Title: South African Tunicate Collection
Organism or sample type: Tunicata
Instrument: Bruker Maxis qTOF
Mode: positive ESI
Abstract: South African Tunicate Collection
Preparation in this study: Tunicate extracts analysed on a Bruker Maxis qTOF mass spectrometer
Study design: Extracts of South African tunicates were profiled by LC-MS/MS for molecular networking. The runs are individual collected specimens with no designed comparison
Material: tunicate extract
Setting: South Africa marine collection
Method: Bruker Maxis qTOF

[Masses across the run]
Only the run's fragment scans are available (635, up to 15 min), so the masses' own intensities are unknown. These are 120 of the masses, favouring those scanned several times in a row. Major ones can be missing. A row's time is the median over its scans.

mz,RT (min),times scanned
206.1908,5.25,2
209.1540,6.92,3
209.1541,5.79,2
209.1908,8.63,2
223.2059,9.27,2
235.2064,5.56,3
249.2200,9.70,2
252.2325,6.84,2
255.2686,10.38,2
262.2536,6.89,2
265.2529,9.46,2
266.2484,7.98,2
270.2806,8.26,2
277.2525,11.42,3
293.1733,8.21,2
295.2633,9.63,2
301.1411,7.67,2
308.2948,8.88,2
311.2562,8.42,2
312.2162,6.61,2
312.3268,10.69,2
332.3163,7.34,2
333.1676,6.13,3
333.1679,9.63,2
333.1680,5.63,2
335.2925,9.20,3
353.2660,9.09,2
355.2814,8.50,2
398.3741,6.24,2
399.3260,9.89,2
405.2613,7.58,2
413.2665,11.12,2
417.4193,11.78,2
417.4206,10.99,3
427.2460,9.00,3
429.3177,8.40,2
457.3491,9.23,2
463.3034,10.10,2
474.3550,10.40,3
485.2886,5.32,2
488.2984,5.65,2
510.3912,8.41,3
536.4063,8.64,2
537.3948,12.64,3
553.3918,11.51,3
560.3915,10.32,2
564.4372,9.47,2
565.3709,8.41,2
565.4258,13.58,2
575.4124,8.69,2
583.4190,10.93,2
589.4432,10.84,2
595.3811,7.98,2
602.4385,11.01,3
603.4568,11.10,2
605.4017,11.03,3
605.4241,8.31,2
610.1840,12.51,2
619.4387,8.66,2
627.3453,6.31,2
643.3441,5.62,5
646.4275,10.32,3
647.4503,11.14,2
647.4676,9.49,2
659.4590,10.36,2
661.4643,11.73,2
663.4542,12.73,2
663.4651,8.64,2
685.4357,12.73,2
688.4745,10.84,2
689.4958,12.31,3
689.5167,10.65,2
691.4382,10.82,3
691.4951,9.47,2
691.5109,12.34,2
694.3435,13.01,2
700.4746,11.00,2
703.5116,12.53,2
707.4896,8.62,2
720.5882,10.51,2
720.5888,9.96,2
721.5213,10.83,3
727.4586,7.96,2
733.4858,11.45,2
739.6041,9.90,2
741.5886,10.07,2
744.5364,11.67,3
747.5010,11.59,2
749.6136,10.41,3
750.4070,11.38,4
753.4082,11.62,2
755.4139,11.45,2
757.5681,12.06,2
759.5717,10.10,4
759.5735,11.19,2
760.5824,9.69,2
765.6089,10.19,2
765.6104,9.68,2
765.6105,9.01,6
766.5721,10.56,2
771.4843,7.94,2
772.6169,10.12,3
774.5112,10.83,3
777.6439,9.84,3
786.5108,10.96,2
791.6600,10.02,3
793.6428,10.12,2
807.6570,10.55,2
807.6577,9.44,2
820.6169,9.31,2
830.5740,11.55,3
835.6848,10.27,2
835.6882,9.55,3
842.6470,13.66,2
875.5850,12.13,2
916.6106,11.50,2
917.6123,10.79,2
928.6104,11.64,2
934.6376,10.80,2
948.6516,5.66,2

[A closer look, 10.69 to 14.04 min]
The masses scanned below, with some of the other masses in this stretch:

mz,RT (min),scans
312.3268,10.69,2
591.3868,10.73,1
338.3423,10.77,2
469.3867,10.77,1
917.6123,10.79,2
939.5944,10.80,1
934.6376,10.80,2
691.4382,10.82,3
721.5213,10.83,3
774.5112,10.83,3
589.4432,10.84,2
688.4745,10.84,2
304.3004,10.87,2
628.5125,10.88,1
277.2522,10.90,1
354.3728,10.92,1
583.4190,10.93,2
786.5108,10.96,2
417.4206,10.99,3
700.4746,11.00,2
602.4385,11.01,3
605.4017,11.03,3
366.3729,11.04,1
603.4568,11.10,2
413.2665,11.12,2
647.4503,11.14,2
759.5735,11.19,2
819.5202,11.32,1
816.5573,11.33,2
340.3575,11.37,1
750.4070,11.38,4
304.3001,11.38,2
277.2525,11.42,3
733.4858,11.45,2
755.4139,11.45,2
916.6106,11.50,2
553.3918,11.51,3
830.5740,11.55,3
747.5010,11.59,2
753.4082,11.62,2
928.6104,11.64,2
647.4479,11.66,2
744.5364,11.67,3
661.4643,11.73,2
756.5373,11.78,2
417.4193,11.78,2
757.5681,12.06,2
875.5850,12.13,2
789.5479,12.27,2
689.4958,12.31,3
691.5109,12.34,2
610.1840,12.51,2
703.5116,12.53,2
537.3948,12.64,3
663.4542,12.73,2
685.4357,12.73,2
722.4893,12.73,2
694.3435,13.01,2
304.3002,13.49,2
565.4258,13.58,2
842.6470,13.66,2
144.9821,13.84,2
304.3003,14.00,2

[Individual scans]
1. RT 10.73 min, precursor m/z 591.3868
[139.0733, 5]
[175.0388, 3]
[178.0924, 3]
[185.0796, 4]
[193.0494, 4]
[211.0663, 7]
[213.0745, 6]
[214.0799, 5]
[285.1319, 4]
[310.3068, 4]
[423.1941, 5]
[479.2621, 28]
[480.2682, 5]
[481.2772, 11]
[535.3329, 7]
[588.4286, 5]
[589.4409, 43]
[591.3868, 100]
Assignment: Best ion formula, uncertain: C32H56NaO8+. A better scan would help confirm this.

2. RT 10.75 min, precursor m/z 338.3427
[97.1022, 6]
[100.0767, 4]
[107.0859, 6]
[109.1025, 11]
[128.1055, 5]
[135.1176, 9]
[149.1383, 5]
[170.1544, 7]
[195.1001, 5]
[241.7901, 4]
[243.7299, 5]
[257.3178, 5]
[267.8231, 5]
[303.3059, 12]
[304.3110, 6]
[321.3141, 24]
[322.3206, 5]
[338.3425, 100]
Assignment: Likely the lipid FA 22:1 amide (C22H43NO, [M+H]+). (p = 0.90).
Peak assignments: 97.1022 C7H13+ | 100.0767 C5H10NO+ | 107.0859 C8H11+ | 109.1025 C8H13+ | 135.1176 C10H15+ | 170.1544 C10H20NO+ | 303.3059 C22H39+ loss of H2O + NH3 | 321.3141 C22H41O+ loss of NH3 | 338.3425 C22H44NO+ precursor

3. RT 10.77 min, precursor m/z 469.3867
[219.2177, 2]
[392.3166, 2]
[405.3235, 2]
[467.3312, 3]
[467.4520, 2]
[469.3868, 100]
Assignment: Best ion formula, uncertain: C26H54NaO5+. Another ion of the same compound would help confirm this.

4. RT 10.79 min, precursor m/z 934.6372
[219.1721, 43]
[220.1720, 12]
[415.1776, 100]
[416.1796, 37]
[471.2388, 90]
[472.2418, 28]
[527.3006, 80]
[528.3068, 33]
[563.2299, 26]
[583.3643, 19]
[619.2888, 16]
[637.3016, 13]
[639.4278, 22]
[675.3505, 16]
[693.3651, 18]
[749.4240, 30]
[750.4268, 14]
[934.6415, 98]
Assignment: [M+NH4]+ of C56H84O10; a weak lead is CC(C)(C)c1cc(CCC(=O)OCC(CO)(COC(=O)CCc2cc(C(C)(C)C)c(O)c(C(C)(C)C)c2)COC(=O)CCc2cc(C(C)(C)C)c(O)c(C(C)(C)C)c2)cc(C(C)(C)C)c1O or something close to it. Another ion of the same compound would help confirm this. (p = 0.51).
Peak assignments: 415.1776 C23H27O7+ | 471.2388 C27H35O7+ | 527.3006 C31H43O7+ | 583.3643 C35H51O7+ | 637.3016 C36H45O10+ | 639.4278 C39H59O7+ | 693.3651 C40H53O10+ | 749.4240 C44H61O10+ | 934.6415 C56H88NO10+ precursor

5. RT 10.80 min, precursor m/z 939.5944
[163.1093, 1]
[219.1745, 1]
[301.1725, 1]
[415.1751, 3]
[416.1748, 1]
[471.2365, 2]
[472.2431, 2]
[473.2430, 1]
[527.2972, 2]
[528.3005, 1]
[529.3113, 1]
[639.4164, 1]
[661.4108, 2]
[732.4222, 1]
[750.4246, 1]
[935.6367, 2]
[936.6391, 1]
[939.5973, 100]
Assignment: Elutes with scan 4, and together they fit one molecule, C56H84O10, as [M+NH4]+ there and [M+Na]+ here. So this ion is probably C56H84NaO10+.
Peak assignments: 163.1093 C9H16NaO+ | 219.1745 C15H23O+ | 639.4164 C35H59O10+ | 939.5973 C56H84NaO10+ precursor
Ranked candidates for C56H84O10 [M+Na]+: CC(C)(C)c1cc(CCC(=O)OCC(CO)(COC(=O)CCc2cc(C(C)(C)C)c(O)c(C(C)(C)C)c2)COC(=O)CCc2cc(C(C)(C)C)c(O)c(C(C)(C)C)c2)cc(C(C)(C)C)c1O, p=0.43 | COCC(COC(=O)CCc1cc(C(C)C)c(O)c(C(C)(C)C)c1)(COC(=O)CCc1cc(C(C)(C)C)c(O)c(C(C)(C)C)c1)COC(=O)CCc1cc(C(C)(C)C)c(O)c(C(C)(C)C)c1, p=0.08 | other, p=0.49

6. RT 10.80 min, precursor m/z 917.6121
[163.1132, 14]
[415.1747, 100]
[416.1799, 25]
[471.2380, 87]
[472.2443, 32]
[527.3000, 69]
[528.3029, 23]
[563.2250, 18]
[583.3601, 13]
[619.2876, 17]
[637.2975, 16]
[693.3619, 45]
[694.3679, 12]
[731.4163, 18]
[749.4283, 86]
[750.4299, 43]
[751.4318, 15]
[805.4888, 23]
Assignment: Elutes with scan 4, and together they fit one molecule, C56H84O10, as [M+NH4]+ there and [M+H]+ here. [M+H]+ of C56H84O10; best candidate, uncertain: CC(C)(C)c1cc(CCC(=O)OCC(CO)(COC(=O)CCc2cc(C(C)(C)C)c(O)c(C(C)(C)C)c2)COC(=O)CCc2cc(C(C)(C)C)c(O)c(C(C)(C)C)c2)cc(C(C)(C)C)c1O. (p = 0.66).
Peak assignments: 163.1132 C11H15O+ | 415.1747 C23H27O7+ | 471.2380 C27H35O7+ | 527.3000 C31H43O7+ | 563.2250 C32H35O9+ | 583.3601 C35H51O7+ | 619.2876 C36H43O9+ | 637.2975 C36H45O10+ | 693.3619 C40H53O10+ | 731.4163 C44H59O9+ | 749.4283 C44H61O10+ | 805.4888 C48H69O10+
Ranked candidates for C56H84O10 [M+H]+: CC(C)(C)c1cc(CCC(=O)OCC(CO)(COC(=O)CCc2cc(C(C)(C)C)c(O)c(C(C)(C)C)c2)COC(=O)CCc2cc(C(C)(C)C)c(O)c(C(C)(C)C)c2)cc(C(C)(C)C)c1O, p=0.66 | other, p=0.34

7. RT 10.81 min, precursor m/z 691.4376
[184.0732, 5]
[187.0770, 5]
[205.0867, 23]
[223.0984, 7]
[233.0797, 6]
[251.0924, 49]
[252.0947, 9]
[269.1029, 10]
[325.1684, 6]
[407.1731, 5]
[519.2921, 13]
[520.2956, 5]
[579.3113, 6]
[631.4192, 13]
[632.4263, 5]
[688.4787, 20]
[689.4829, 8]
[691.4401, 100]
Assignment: Best ion formula, uncertain: C37H64NaO10+. (p = 0.59).
Peak assignments: 187.0770 C12H11O2+ | 205.0867 C12H13O3+ | 223.0984 C12H15O4+ | 251.0924 C13H15O5+ | 269.1029 C13H17O6+ | 519.2921 C27H44NaO8+ | 579.3113 C29H48NaO10+ | 631.4192 C35H60NaO8+ loss of C2H4O2 | 691.4401 C37H64NaO10+ precursor

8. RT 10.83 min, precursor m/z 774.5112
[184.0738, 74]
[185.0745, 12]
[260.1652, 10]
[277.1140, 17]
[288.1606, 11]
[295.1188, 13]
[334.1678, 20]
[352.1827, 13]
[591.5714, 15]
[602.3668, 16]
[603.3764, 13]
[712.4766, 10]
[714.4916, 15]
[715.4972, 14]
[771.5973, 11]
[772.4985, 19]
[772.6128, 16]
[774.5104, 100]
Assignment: Best ion formula, uncertain: C44H73NO8P+. A better scan would help confirm this. (p = 0.73).
Peak assignments: 184.0738 C5H15NO4P+ | 260.1652 C16H22NO2+ | 288.1606 C17H22NO3+ | 334.1678 C18H24NO5+ | 774.5104 C44H73NO8P+ precursor

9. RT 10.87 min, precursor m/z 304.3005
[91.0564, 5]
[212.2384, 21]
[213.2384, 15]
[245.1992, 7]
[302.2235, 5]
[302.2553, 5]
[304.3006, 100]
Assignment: Ion formula C21H38N+; adduct and structure open. A better scan would help confirm this.

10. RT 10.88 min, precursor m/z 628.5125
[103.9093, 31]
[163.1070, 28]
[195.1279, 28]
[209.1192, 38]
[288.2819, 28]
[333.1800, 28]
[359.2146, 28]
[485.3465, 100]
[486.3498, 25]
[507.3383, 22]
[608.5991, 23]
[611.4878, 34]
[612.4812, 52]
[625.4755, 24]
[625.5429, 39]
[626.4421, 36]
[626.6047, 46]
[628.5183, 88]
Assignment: Precursor loses NH3 to 611.4878. Fragments with one fitting formula: 163.1070 C6H15N2O3+.

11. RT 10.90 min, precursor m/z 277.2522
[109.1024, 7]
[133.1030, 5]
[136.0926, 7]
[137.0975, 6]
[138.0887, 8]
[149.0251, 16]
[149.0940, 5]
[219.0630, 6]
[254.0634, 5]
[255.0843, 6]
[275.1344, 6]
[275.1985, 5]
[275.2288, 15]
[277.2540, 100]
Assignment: Best ion formula, uncertain: C19H33O+. A better scan would help confirm this.

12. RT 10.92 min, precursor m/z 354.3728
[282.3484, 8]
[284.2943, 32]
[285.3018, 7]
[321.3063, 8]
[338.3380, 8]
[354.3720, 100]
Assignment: Ion C23H48NO+, likely [M+H]+ of C23H47NO; structure open. (p = 0.82).
Peak assignments: 284.2943 C18H38NO+ loss of C5H10 | 354.3720 C23H48NO+ precursor
Ranked candidates for C23H47NO [M+H]+: amylamine-C18:0, CCCCCCCCCCCCCCCCCC(=O)NCCCCC, p=0.15 | N-pentan-3-yloctadecanamide, CCCCCCCCCCCCCCCCCC(=O)NC(CC)CC, p=0.07 | N-(3-methylbutyl)octadecanamide, CCCCCCCCCCCCCCCCCC(=O)NCCC(C)C, p=0.06 | other, p=0.72

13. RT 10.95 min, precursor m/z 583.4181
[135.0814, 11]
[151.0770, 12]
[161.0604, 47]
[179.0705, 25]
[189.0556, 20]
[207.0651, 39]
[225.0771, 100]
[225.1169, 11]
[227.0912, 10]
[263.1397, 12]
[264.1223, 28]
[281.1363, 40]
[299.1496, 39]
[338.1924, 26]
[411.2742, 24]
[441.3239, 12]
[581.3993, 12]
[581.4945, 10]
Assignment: Best ion formula, uncertain: C33H59O8+. Another ion of the same compound would help confirm this. (p = 0.53).
Peak assignments: 135.0814 C9H11O+ | 151.0770 C9H11O2+ | 161.0604 C10H9O2+ | 179.0705 C10H11O3+ | 189.0556 C11H9O3+ | 207.0651 C11H11O4+ | 225.0771 C11H13O5+ | 227.0912 C11H15O5+ | 299.1496 C15H23O6+ | 411.2742 C23H39O6+ | 441.3239 C25H45O6+

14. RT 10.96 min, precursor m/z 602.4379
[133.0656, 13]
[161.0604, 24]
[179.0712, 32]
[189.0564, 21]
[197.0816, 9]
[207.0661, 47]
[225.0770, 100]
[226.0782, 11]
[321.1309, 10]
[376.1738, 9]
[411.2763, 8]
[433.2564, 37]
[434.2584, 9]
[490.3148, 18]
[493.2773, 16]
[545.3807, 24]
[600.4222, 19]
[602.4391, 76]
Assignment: Tentative formulas, best first: C36H60NO6+ 0.15.

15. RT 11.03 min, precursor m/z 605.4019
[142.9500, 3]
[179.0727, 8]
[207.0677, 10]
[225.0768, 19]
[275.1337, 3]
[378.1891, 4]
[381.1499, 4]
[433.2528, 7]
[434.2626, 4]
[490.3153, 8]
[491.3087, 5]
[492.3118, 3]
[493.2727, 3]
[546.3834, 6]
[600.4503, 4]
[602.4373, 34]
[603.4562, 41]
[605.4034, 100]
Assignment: Best ion formula, uncertain: C33H58NaO8+. A better scan would help confirm this.

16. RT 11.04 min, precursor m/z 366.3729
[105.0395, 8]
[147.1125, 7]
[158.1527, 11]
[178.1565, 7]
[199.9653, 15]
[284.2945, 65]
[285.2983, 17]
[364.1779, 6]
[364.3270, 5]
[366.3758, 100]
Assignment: Ion formula C24H48NO+; adduct and structure open. A better scan would help confirm this.

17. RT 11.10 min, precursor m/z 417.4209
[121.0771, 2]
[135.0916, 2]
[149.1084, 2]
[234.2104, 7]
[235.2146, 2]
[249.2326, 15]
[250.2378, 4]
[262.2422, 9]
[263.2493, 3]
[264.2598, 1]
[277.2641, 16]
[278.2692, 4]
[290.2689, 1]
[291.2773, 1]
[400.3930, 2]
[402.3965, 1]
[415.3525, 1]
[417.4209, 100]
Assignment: Best ion formula, uncertain: C28H53N2+. (p = 0.58).
Peak assignments: 121.0771 C7H9N2+ | 135.0916 C8H11N2+ | 149.1084 C9H13N2+ | 249.2326 C16H29N2+ | 263.2493 C17H31N2+ | 277.2641 C18H33N2+ | 400.3930 C28H50N+ loss of NH3 | 417.4209 C28H53N2+ precursor

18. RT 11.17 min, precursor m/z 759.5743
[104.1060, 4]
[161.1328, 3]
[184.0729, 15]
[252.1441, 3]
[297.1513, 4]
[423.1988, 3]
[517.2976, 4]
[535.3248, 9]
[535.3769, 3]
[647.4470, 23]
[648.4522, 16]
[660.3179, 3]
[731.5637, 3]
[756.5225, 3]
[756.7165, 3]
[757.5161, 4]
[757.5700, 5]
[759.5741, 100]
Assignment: Fragments with one fitting formula: 161.1328 C12H17+, 104.1060 C5H14NO+.

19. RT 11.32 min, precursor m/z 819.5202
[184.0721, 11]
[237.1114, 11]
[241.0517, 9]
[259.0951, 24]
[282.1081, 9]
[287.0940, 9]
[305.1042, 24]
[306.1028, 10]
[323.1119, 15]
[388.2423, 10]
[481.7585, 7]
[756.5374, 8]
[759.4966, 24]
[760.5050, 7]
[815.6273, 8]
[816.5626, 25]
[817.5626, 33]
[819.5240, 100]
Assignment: Precursor loses C2H4O2 to 759.4966.

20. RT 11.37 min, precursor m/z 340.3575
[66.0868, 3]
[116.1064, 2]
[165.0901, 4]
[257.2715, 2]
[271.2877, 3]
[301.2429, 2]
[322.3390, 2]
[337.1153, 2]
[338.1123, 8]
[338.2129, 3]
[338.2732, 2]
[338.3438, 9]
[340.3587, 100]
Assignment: Best ion formula, uncertain: C22H46NO+.

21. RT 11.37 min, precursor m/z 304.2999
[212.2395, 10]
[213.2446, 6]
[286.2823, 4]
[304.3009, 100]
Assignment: Ion formula C21H38N+; adduct and structure open. A better scan would help confirm this.

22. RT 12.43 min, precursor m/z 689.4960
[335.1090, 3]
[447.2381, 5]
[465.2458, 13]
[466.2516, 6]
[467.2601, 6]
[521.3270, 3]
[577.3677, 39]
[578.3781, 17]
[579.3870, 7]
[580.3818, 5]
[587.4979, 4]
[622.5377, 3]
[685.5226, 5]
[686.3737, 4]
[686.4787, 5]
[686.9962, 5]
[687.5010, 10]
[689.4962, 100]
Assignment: Tentative formulas, best first: C39H70NaO8+ 0.16.

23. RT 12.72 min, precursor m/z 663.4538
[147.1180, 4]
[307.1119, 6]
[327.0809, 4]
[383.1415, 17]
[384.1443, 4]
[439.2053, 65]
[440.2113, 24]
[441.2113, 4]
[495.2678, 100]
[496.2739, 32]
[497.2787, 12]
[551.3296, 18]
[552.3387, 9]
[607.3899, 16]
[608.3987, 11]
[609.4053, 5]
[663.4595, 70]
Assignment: Tris(2,4-di-tert-butylphenyl)phosphate, C42H63O4P, [M+H]+, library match (level 2). SMILES CC(C)(C)c1ccc(OP(=O)(Oc2ccc(C(C)(C)C)cc2C(C)(C)C)Oc2ccc(C(C)(C)C)cc2C(C)(C)C)c(C(C)(C)C)c1.
Peak assignments: 383.1415 C22H24O4P+ | 439.2053 C26H32O4P+ | 495.2678 C30H40O4P+ | 551.3296 C34H48O4P+ | 607.3899 C38H56O4P+ loss of C4H8 | 663.4595 C42H64O4P+ precursor

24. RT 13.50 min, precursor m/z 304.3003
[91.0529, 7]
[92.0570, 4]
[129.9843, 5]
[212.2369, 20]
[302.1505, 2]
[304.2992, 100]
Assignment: Ion formula C21H38N+; adduct and structure open. (p = 1.00).
Peak assignments: 212.2369 C14H30N+ loss of C7H8 | 304.2992 C21H38N+ precursor

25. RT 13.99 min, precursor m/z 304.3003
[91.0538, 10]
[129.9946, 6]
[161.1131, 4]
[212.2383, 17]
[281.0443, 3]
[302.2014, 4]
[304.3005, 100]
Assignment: Ion formula C21H38N+; adduct and structure open. (p = 1.00). Class: Benzene and substituted derivatives.
Peak assignments: 91.0538 C7H7+ | 212.2383 C14H30N+ loss of C7H8 | 304.3005 C21H38N+ precursor

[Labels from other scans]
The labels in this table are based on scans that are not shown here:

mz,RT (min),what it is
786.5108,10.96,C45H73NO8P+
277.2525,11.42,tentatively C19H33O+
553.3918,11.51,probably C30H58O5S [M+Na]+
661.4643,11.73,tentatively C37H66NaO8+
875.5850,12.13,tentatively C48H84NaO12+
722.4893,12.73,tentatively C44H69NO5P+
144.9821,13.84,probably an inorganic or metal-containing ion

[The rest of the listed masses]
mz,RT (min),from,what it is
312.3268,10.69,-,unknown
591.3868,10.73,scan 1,tentatively C32H56NaO8+
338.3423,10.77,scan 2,"likely FA 22:1 amide, C22H43NO [M+H]+, usually a lab contaminant"
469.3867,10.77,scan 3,tentatively C26H54NaO5+
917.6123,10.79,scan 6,"tentatively CC(C)(C)c1cc(CCC(=O)OCC(CO)(COC(=O)CCc2cc(C(C)(C)C)c(O)c(C(C)(C)C)c2)COC(=O)CCc2cc(C(C)(C)C)c(O)c(C(C)(C)C)c2)cc(C(C)(C)C)c1O, C56H84O10 [M+H]+, usually a lab contaminant"
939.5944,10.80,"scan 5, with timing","probably [M+Na]+ of the molecule that gives 917.6123 (C56H84O10), usually a lab contaminant"
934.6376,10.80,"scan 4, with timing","probably [M+NH4]+ of the molecule that gives 917.6123 (C56H84O10), usually a lab contaminant"
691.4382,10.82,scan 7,tentatively C37H64NaO10+
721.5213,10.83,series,"probably an ethoxylated polymer, in a series with steps of C2H4O"
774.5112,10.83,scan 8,tentatively C44H73NO8P+
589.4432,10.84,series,"probably an ethoxylated polymer, in a series with steps of C2H4O"
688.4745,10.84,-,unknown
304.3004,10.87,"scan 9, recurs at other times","probably C21H38N+ (perhaps background, or a peak's tail)"
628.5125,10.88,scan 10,unknown
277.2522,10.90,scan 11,tentatively C19H33O+
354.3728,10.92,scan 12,probably C23H47NO [M+H]+
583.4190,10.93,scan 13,tentatively C33H59O8+
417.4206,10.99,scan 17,tentatively C28H53N2+
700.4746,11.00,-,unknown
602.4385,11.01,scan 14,unknown
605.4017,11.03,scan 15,tentatively C33H58NaO8+
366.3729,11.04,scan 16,probably C24H48NO+
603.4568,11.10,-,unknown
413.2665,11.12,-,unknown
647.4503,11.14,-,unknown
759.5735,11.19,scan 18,unknown
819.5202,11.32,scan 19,unknown
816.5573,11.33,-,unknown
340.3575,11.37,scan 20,tentatively C22H46NO+
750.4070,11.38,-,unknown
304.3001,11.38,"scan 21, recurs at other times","probably C21H38N+ (perhaps background, or a peak's tail)"
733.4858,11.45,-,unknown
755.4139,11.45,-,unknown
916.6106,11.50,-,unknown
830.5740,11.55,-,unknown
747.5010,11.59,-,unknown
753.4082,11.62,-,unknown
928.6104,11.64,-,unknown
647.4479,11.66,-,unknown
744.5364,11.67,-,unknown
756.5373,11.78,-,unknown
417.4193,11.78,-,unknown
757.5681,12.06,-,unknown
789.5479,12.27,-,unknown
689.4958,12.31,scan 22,unknown
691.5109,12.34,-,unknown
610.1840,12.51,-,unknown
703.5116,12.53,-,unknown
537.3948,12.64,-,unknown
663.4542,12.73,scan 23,"putatively Tris(2,4-di-tert-butylphenyl)phosphate, C42H63O4P [M+H]+, usually a lab contaminant"
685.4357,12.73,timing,"probably [M+Na]+ of the molecule that gives 663.4542 (putatively Tris(2,4-di-tert-butylphenyl)phosphate), usually a lab contaminant"
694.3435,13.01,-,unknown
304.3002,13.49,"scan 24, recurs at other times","C21H38N+ (perhaps background, or a peak's tail)"
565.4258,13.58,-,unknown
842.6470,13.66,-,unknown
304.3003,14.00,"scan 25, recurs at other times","C21H38N+ (perhaps background, or a peak's tail)"

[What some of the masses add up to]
- At 10.79 min, 3 masses probably come from one molecule, tentatively CC(C)(C)c1cc(CCC(=O)OCC(CO)(COC(=O)CCc2cc(C(C)(C)C)c(O)c(C(C)(C)C)c2)COC(=O)CCc2cc(C(C)(C)C)c(O)c(C(C)(C)C)c2)cc(C(C)(C)C)c1O (C56H84O10), usually a lab contaminant: 917.6123 [M+H]+, 939.5944 [M+Na]+ and 934.6376 [M+NH4]+.
- At 12.73 min, 2 masses probably come from one molecule, putatively Tris(2,4-di-tert-butylphenyl)phosphate (C42H63O4P), usually a lab contaminant: 663.4542 [M+H]+ and 685.4357 [M+Na]+.